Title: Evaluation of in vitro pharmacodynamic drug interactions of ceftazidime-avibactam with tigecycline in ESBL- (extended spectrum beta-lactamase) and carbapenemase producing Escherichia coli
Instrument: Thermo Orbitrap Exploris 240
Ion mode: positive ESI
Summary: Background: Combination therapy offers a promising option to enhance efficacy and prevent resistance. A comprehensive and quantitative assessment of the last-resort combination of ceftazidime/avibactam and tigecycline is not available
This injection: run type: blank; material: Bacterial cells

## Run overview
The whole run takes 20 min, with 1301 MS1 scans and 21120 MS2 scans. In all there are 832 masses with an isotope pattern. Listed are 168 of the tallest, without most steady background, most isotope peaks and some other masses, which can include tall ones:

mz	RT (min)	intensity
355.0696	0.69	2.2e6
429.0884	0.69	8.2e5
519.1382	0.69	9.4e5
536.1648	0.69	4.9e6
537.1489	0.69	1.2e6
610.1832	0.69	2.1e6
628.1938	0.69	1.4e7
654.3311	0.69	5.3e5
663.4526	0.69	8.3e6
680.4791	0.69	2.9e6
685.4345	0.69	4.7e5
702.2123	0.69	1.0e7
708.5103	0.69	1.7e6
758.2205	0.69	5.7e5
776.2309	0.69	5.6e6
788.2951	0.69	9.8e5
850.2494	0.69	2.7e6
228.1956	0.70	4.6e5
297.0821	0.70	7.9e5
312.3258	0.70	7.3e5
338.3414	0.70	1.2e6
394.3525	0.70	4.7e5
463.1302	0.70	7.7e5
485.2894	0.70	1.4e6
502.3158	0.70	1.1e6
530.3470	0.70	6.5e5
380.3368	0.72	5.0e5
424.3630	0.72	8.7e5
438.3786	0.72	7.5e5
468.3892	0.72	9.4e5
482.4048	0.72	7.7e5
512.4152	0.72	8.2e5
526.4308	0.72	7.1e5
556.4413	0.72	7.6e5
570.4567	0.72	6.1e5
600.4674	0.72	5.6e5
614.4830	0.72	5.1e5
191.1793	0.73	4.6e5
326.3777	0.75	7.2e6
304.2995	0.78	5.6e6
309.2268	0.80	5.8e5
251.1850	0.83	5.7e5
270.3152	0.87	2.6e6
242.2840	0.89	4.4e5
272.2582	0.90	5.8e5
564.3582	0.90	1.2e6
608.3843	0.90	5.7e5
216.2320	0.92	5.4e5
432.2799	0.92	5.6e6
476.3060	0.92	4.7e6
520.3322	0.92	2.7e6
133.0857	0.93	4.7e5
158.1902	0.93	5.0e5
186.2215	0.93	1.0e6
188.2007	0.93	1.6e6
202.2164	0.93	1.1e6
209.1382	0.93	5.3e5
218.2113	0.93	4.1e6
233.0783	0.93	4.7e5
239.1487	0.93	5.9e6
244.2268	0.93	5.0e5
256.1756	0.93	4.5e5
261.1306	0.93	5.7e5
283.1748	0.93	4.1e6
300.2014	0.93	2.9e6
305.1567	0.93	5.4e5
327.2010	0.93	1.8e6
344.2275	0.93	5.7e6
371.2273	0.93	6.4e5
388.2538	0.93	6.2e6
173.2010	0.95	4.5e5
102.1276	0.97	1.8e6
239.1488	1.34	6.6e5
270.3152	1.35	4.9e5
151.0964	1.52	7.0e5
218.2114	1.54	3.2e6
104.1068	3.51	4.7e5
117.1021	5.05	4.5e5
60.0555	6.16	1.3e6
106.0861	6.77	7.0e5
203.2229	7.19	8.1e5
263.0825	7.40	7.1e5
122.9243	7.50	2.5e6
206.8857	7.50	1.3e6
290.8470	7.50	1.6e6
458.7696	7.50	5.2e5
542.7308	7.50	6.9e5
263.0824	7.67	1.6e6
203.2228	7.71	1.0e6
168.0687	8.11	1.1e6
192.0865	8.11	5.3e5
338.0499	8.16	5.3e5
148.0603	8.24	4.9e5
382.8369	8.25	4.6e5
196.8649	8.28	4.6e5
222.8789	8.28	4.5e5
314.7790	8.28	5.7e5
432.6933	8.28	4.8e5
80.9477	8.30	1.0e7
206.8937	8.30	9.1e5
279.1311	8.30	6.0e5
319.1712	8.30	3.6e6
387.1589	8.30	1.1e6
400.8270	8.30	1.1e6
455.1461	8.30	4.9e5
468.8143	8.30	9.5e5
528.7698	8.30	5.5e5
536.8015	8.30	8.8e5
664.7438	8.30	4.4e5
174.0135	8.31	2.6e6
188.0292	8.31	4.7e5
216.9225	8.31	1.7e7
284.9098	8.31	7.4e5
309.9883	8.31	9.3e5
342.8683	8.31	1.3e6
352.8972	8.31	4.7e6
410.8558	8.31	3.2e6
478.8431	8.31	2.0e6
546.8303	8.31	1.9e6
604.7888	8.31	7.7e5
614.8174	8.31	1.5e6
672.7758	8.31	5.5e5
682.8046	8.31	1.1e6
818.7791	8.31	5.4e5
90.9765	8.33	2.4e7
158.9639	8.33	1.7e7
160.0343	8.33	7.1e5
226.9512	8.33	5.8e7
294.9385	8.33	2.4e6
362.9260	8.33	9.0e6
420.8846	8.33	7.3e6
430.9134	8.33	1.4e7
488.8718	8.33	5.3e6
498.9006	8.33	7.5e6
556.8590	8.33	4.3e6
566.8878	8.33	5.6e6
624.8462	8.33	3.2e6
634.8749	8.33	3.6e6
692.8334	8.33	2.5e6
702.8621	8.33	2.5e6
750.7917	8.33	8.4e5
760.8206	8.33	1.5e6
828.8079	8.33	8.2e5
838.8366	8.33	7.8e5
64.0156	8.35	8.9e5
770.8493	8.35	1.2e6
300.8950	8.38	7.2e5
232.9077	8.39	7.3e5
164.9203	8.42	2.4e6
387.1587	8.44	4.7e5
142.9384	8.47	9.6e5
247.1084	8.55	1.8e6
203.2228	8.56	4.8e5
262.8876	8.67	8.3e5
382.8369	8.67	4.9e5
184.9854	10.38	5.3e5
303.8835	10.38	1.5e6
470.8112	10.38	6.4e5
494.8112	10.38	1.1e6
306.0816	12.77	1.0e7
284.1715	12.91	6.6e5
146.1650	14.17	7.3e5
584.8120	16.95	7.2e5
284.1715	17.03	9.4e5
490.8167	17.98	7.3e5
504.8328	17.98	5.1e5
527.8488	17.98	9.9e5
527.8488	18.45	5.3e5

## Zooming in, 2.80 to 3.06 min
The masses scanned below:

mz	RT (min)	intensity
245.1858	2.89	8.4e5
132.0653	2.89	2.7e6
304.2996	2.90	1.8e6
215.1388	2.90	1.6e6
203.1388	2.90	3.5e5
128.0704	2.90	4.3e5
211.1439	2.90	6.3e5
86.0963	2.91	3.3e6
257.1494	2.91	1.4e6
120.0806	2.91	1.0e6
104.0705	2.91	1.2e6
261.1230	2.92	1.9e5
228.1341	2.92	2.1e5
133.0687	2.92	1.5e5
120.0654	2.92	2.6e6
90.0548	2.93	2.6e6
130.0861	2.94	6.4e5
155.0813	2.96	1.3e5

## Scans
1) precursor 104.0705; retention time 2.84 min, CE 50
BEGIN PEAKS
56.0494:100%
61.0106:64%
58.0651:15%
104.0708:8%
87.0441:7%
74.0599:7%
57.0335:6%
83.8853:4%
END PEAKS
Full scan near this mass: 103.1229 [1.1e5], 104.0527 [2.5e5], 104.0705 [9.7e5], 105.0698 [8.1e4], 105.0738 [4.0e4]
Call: C4H10NO2+; most likely C4H9NO2 as [M+H]+. No structure assigned. Estimated probability 0.86.
Possible structures for C4H9NO2 [M+H]+ (probability): 11% (3-aminooxetan-3-yl)methanol, NC1(CO)COC1 | 89% not listed
Peak assignments: 104.0708 = precursor | 87.0441 = C4H7O2+ (loss of NH3) | 74.0599 = C3H8NO+ (loss of CH2O) | 58.0651 = C3H8N+ (loss of CH2O2) | 57.0335 = C3H5O+ (loss of CH5NO) | 56.0494 = C3H6N+ (loss of CH4O2)

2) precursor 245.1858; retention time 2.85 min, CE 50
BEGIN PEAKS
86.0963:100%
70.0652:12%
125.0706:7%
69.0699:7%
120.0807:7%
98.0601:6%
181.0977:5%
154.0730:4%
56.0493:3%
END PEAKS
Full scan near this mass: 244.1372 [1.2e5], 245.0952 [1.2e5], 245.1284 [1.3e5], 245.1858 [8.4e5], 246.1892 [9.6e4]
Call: [M+H]+ of C12H24N2O3; a weak lead is H-Leu-Ile-OH, CCC(C)C(NC(=O)C(N)CC(C)C)C(=O)O or something close to it. Estimated probability 0.57. Class: Carboxylic acids and derivatives.
Peak assignments: 125.0706 = C6H9N2O+ | 120.0807 = C8H10N+ | 98.0601 = C5H8NO+ | 86.0963 = C5H12N+ | 70.0652 = C4H8N+ | 69.0699 = C5H9+

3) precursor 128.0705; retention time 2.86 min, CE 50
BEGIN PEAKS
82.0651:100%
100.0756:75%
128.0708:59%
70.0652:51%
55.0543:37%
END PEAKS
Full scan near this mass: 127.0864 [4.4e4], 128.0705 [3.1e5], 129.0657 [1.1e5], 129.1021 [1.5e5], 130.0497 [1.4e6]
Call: C6H10NO2+; most likely C6H9NO2 as [M+H]+. No structure assigned. Estimated probability 0.75.
Peak assignments: 128.0708 = precursor | 100.0756 = C5H10NO+ (loss of CO) | 82.0651 = C5H8N+ (loss of CH2O2) | 70.0652 = C4H8N+ (loss of C2H2O2) | 55.0543 = C4H7+ (loss of C2H3NO2)

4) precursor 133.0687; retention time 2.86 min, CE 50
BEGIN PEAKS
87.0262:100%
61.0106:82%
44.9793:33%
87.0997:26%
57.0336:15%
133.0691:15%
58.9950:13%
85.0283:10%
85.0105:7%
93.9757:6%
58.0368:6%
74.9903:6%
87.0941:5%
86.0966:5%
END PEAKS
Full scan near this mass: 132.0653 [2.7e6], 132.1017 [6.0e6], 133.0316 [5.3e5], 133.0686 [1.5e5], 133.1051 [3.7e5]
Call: Ion formula C5H10NO3+; adduct and structure open. What was isolated is the M+1 isotope of that ion. The spectrum may be mixed.

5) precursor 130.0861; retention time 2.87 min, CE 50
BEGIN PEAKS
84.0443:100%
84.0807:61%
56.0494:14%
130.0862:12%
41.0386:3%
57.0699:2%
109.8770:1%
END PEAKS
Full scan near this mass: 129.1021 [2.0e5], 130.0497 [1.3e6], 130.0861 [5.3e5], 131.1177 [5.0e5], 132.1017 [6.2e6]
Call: [M+H]+ of C6H11NO2; best candidate, uncertain: Pipecolic acid, O=C(O)C1CCCCN1. Estimated probability 0.69. Class: Carboxylic acids and derivatives. The spectrum may be mixed.
Possible structures for C6H11NO2 [M+H]+ (probability): 69% Pipecolic acid, O=C(O)C1CCCCN1 | 31% not listed
Peak assignments: 130.0862 = precursor | 84.0807 = C5H10N+ (loss of CH2O2) | 84.0443 = C4H6NO+ (loss of C2H6O) | 56.0494 = C3H6N+ (loss of C3H6O2)

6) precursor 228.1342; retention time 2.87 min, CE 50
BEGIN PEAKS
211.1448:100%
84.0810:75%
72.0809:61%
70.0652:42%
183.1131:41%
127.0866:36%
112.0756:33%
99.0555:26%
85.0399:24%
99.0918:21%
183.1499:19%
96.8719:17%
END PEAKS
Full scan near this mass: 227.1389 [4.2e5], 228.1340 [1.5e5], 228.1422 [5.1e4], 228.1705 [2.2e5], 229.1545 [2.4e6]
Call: Ion formula C10H18N3O3+; adduct and structure open. Another ion of the same compound would help confirm this. Estimated probability 0.97. The spectrum may be mixed.
Peak assignments: 183.1131 = C9H15N2O2+ (loss of CH3NO) | 127.0866 = C6H11N2O+ | 112.0756 = C6H10NO+ | 99.0918 = C5H11N2+ | 99.0555 = C4H7N2O+ | 85.0399 = C3H5N2O+ | 84.0810 = C5H10N+ | 72.0809 = C4H10N+ | 70.0652 = C4H8N+

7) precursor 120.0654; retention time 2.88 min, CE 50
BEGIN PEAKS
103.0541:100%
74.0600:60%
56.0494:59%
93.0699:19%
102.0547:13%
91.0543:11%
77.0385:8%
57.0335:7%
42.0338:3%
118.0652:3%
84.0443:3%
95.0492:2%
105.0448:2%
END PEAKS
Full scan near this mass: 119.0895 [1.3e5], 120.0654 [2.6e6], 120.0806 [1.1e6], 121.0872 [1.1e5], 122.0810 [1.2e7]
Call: Ion formula C4H10NO3+; adduct and structure open. Estimated probability 1.00. Class: Carboxylic acids and derivatives.
Peak assignments: 102.0547 = C4H8NO2+ (loss of H2O) | 74.0600 = C3H8NO+ (loss of CH2O2) | 57.0335 = C3H5O+ (loss of CH5NO2) | 56.0494 = C3H6N+ (loss of CH2O2 + H2O)

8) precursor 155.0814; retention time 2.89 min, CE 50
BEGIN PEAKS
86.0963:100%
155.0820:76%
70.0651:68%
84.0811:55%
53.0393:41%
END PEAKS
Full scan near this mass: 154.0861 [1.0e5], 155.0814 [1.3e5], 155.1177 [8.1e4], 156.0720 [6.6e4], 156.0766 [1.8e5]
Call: C7H11N2O2+; most likely C7H10N2O2 as [M+H]+. No structure assigned. Estimated probability 0.78.
Possible structures for C7H10N2O2 [M+H]+ (probability): 26% Cyclo-prolylglycine, O=C1NCC(=O)N2CCCC12 | 3% CC1C2C(=O)ON=C2CN1C | 71% not listed
Peak assignments: 155.0820 = precursor | 84.0811 = C5H10N+ (loss of C2HNO2) | 70.0651 = C4H8N+ (loss of C3H3NO2) | 53.0393 = C4H5+

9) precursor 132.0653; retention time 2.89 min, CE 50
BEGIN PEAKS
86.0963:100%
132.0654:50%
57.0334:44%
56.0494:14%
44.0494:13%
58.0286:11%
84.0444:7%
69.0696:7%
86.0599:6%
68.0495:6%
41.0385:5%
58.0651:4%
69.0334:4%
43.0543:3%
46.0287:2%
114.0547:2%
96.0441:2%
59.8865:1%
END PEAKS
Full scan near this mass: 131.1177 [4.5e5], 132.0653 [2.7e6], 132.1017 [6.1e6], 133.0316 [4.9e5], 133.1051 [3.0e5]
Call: Ion formula C5H10NO3+; adduct and structure open. The spectrum may be mixed.

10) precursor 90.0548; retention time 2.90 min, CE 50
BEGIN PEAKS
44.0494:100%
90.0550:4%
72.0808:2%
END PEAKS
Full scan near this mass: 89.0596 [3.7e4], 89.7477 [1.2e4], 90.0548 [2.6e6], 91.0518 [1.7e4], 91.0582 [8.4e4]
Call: [M+H]+ of C3H7NO2; best candidate, uncertain: Alanine, CC(N)C(=O)O. Estimated probability 0.51. Class: Carboxylic acids and derivatives.
Possible structures for C3H7NO2 [M+H]+ (probability): 51% Alanine, CC(N)C(=O)O | 13% Sarcosine, CNCC(=O)O | 36% not listed
Peak assignments: 90.0550 = precursor | 44.0494 = C2H6N+ (loss of CH2O2)

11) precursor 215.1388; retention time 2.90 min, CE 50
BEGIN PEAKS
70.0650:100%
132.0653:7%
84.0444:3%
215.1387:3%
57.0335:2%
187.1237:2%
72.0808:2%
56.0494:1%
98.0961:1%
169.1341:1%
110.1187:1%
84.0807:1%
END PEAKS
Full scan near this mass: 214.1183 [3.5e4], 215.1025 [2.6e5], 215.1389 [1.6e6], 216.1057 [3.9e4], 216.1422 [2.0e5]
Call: [M+H]+ of C10H18N2O3; probably H-Pro-Val-OH, CC(C)C(NC(=O)C1CCCN1)C(=O)O or a near isomer. Estimated probability 0.77. Class: Carboxylic acids and derivatives.
Peak assignments: 215.1387 = precursor | 132.0653 = C5H10NO3+ (loss of C5H9N) | 70.0650 = C4H8N+

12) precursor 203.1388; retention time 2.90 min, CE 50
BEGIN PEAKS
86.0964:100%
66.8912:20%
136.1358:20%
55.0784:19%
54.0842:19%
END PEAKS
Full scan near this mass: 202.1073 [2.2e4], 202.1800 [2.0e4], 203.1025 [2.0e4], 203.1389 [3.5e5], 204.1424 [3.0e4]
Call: Ion formula C9H19N2O3+; adduct and structure open. Estimated probability 0.91. Class: Carboxylic acids and derivatives.
Possible structures for C9H18N2O3 [M+H]+ (probability): 19% Leu-ala, CC(C)CC(N)C(=O)NC(C)C(=O)O | 81% not listed
Peak assignments: 86.0964 = C5H12N+

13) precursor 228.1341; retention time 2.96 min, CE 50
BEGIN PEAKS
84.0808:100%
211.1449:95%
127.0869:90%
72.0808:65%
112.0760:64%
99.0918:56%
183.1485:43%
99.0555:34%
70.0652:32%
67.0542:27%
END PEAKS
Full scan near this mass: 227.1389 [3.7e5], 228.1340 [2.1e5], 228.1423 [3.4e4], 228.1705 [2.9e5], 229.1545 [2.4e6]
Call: Ion formula C10H18N3O3+; adduct and structure open. Another ion of the same compound would help confirm this. Estimated probability 0.97.
Peak assignments: 127.0869 = C6H11N2O+ | 112.0760 = C6H10NO+ | 99.0918 = C5H11N2+ | 99.0555 = C4H7N2O+ | 84.0808 = C5H10N+ | 72.0808 = C4H10N+ | 70.0652 = C4H8N+ | 67.0542 = C5H7+

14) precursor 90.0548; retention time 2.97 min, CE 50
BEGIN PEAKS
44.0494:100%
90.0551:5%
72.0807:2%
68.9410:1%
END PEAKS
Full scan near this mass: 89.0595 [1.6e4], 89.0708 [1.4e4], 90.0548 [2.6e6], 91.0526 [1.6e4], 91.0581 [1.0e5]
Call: Ion formula C3H8NO2+; adduct and structure open. Estimated probability 1.00.
Possible structures for C3H7NO2 [M+H]+ (probability): 26% Alanine, CC(N)C(=O)O | 4% Sarcosine, CNCC(=O)O | 4% beta-Alanine, NCCC(=O)O | 66% not listed
Peak assignments: 90.0551 = precursor | 44.0494 = C2H6N+ (loss of CH2O2)

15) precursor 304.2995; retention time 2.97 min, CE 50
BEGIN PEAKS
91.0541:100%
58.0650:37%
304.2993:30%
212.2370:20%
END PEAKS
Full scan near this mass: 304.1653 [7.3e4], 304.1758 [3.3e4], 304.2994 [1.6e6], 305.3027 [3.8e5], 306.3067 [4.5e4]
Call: Benzododecinium, CCCCCCCCCCCC[N+](C)(C)Cc1ccccc1 or a close isomer (C21H38N, [M]+). Estimated probability 0.97. Class: Benzene and substituted derivatives.
Peak assignments: 304.2993 = precursor | 212.2370 = C14H30N+ (loss of C7H8) | 91.0541 = C7H7+ | 58.0650 = C3H8N+

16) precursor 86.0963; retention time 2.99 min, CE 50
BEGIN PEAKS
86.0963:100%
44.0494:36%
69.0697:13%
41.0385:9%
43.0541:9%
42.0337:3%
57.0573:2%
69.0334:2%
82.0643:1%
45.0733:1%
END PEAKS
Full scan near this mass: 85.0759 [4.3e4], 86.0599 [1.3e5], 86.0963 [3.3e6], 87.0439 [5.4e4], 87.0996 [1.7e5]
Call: Ion formula C5H12N+; adduct and structure open. Possibly formed in the source. Estimated probability 1.00.
Peak assignments: 86.0963 = precursor | 69.0697 = C5H9+ (loss of NH3) | 44.0494 = C2H6N+ (loss of C3H6) | 43.0541 = C3H7+ (loss of C2H5N) | 42.0337 = C2H4N+ (loss of C3H8) | 41.0385 = C3H5+ (loss of C2H7N)

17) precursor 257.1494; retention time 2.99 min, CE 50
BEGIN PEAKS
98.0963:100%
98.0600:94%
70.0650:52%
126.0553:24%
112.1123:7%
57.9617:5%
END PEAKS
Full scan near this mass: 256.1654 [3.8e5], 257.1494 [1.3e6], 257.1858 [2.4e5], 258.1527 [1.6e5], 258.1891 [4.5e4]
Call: Ion formula C12H21N2O4+; adduct and structure open. Estimated probability 0.90. Class: Carboxylic acids and derivatives.
Possible structures for C12H20N2O4 [M+H]+ (probability): 6% CCC(C)C(NC(=O)C1CCCN1C=O)C(=O)O (in silico) | 4% CC(C)CC(NC(=O)C1CCCN1C=O)C(=O)O (in silico) | 90% not listed
Peak assignments: 126.0553 = C6H8NO2+ | 112.1123 = C7H14N+ | 98.0963 = C6H12N+ | 98.0600 = C5H8NO+ | 70.0650 = C4H8N+

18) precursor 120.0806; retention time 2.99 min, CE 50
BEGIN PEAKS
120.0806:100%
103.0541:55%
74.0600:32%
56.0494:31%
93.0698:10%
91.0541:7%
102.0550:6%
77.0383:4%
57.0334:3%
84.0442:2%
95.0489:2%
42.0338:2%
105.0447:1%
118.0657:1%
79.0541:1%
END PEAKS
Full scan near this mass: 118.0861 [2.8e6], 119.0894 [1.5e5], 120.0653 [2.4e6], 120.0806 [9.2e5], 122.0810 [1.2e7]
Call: Ion formula C8H10N+; adduct and structure open. Possibly formed in the source. Estimated probability 1.00.
Peak assignments: 120.0806 = precursor | 103.0541 = C8H7+ (loss of NH3) | 93.0698 = C7H9+ (loss of HCN) | 91.0541 = C7H7+ (loss of CH3N) | 77.0383 = C6H5+ (loss of C2H5N) | 56.0494 = C3H6N+ (loss of C5H4)

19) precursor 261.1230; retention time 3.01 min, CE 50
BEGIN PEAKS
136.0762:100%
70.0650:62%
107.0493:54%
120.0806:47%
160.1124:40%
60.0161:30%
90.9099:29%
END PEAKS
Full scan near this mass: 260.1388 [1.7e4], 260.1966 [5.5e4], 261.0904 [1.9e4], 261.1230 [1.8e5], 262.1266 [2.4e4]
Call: cyclo(tyrosyl-prolyl), O=C1NC(Cc2ccc(O)cc2)C(=O)N2CCCC12 or a close isomer (C14H16N2O3, [M+H]+). Estimated probability 0.90. Class: Carboxylic acids and derivatives.
Possible structures for C14H16N2O3 [M+H]+ (probability): 45% cyclo(tyrosyl-prolyl), O=C1NC(Cc2ccc(O)cc2)C(=O)N2CCCC12 | 55% not listed
Peak assignments: 160.1124 = C11H14N+ | 136.0762 = C8H10NO+ | 120.0806 = C8H10N+ | 107.0493 = C7H7O+ | 70.0650 = C4H8N+

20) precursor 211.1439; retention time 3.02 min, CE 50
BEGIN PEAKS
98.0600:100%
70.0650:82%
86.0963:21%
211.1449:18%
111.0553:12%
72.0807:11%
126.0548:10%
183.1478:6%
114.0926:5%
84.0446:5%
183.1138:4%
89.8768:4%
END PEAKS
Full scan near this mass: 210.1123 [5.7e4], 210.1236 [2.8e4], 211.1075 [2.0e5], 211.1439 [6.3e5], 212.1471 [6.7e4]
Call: Ion formula C11H19N2O2+; adduct and structure open. Estimated probability 1.00. Class: Carboxylic acids and derivatives.
Peak assignments: 211.1449 = precursor | 126.0548 = C6H8NO2+ (loss of C5H11N) | 111.0553 = C5H7N2O+ | 98.0600 = C5H8NO+ | 86.0963 = C5H12N+ | 84.0446 = C4H6NO+ | 72.0807 = C4H10N+ | 70.0650 = C4H8N+

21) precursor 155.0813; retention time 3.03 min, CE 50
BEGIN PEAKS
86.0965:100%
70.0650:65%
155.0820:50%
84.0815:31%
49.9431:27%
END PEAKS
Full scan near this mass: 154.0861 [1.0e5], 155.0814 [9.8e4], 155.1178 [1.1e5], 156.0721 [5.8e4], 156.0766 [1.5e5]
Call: Ion formula probably C7H11N2O2+. The spectrum may be mixed.

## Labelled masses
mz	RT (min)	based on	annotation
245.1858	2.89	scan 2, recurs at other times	tentatively H-Leu-Ile-OH or an isomer, C12H24N2O3 [M+H]+ (perhaps background, or a peak's tail)
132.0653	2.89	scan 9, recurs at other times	probably C5H10NO3+ (the spectrum may be mixed) (perhaps background, or a peak's tail)
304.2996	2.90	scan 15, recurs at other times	Benzododecinium or an isomer, C21H38N [M]+, usually a lab contaminant (perhaps background, or a peak's tail)
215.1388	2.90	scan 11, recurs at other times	likely H-Pro-Val-OH or an isomer, C10H18N2O3 [M+H]+ (perhaps background, or a peak's tail)
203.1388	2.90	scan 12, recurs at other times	C9H19N2O3+ (perhaps background, or a peak's tail)
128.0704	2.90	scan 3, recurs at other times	probably C6H9NO2 [M+H]+ (perhaps background, or a peak's tail)
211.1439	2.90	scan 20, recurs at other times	C11H19N2O2+ (perhaps background, or a peak's tail)
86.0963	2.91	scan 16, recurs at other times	C5H12N+ (perhaps background, or a peak's tail)
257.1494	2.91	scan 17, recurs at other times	C12H21N2O4+ (perhaps background, or a peak's tail)
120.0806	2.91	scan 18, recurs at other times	C8H10N+ (perhaps background, or a peak's tail)
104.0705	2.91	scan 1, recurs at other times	probably C4H9NO2 [M+H]+ (perhaps background, or a peak's tail)
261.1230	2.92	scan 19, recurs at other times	cyclo(tyrosyl-prolyl) or an isomer, C14H16N2O3 [M+H]+ (perhaps background, or a peak's tail)
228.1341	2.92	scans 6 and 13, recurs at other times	probably C10H18N3O3+ (the spectrum may be mixed) (perhaps background, or a peak's tail)
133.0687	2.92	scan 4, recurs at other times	perhaps an isotope peak of C5H10NO3+ (perhaps background, or a peak's tail)
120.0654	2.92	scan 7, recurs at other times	C4H10NO3+ (perhaps background, or a peak's tail)
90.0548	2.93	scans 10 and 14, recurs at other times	tentatively Alanine, C3H7NO2 [M+H]+ (perhaps background, or a peak's tail)
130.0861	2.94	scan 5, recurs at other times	tentatively Pipecolic acid, C6H11NO2 [M+H]+ (the spectrum may be mixed) (perhaps background, or a peak's tail)
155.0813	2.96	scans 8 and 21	probably C7H10N2O2 [M+H]+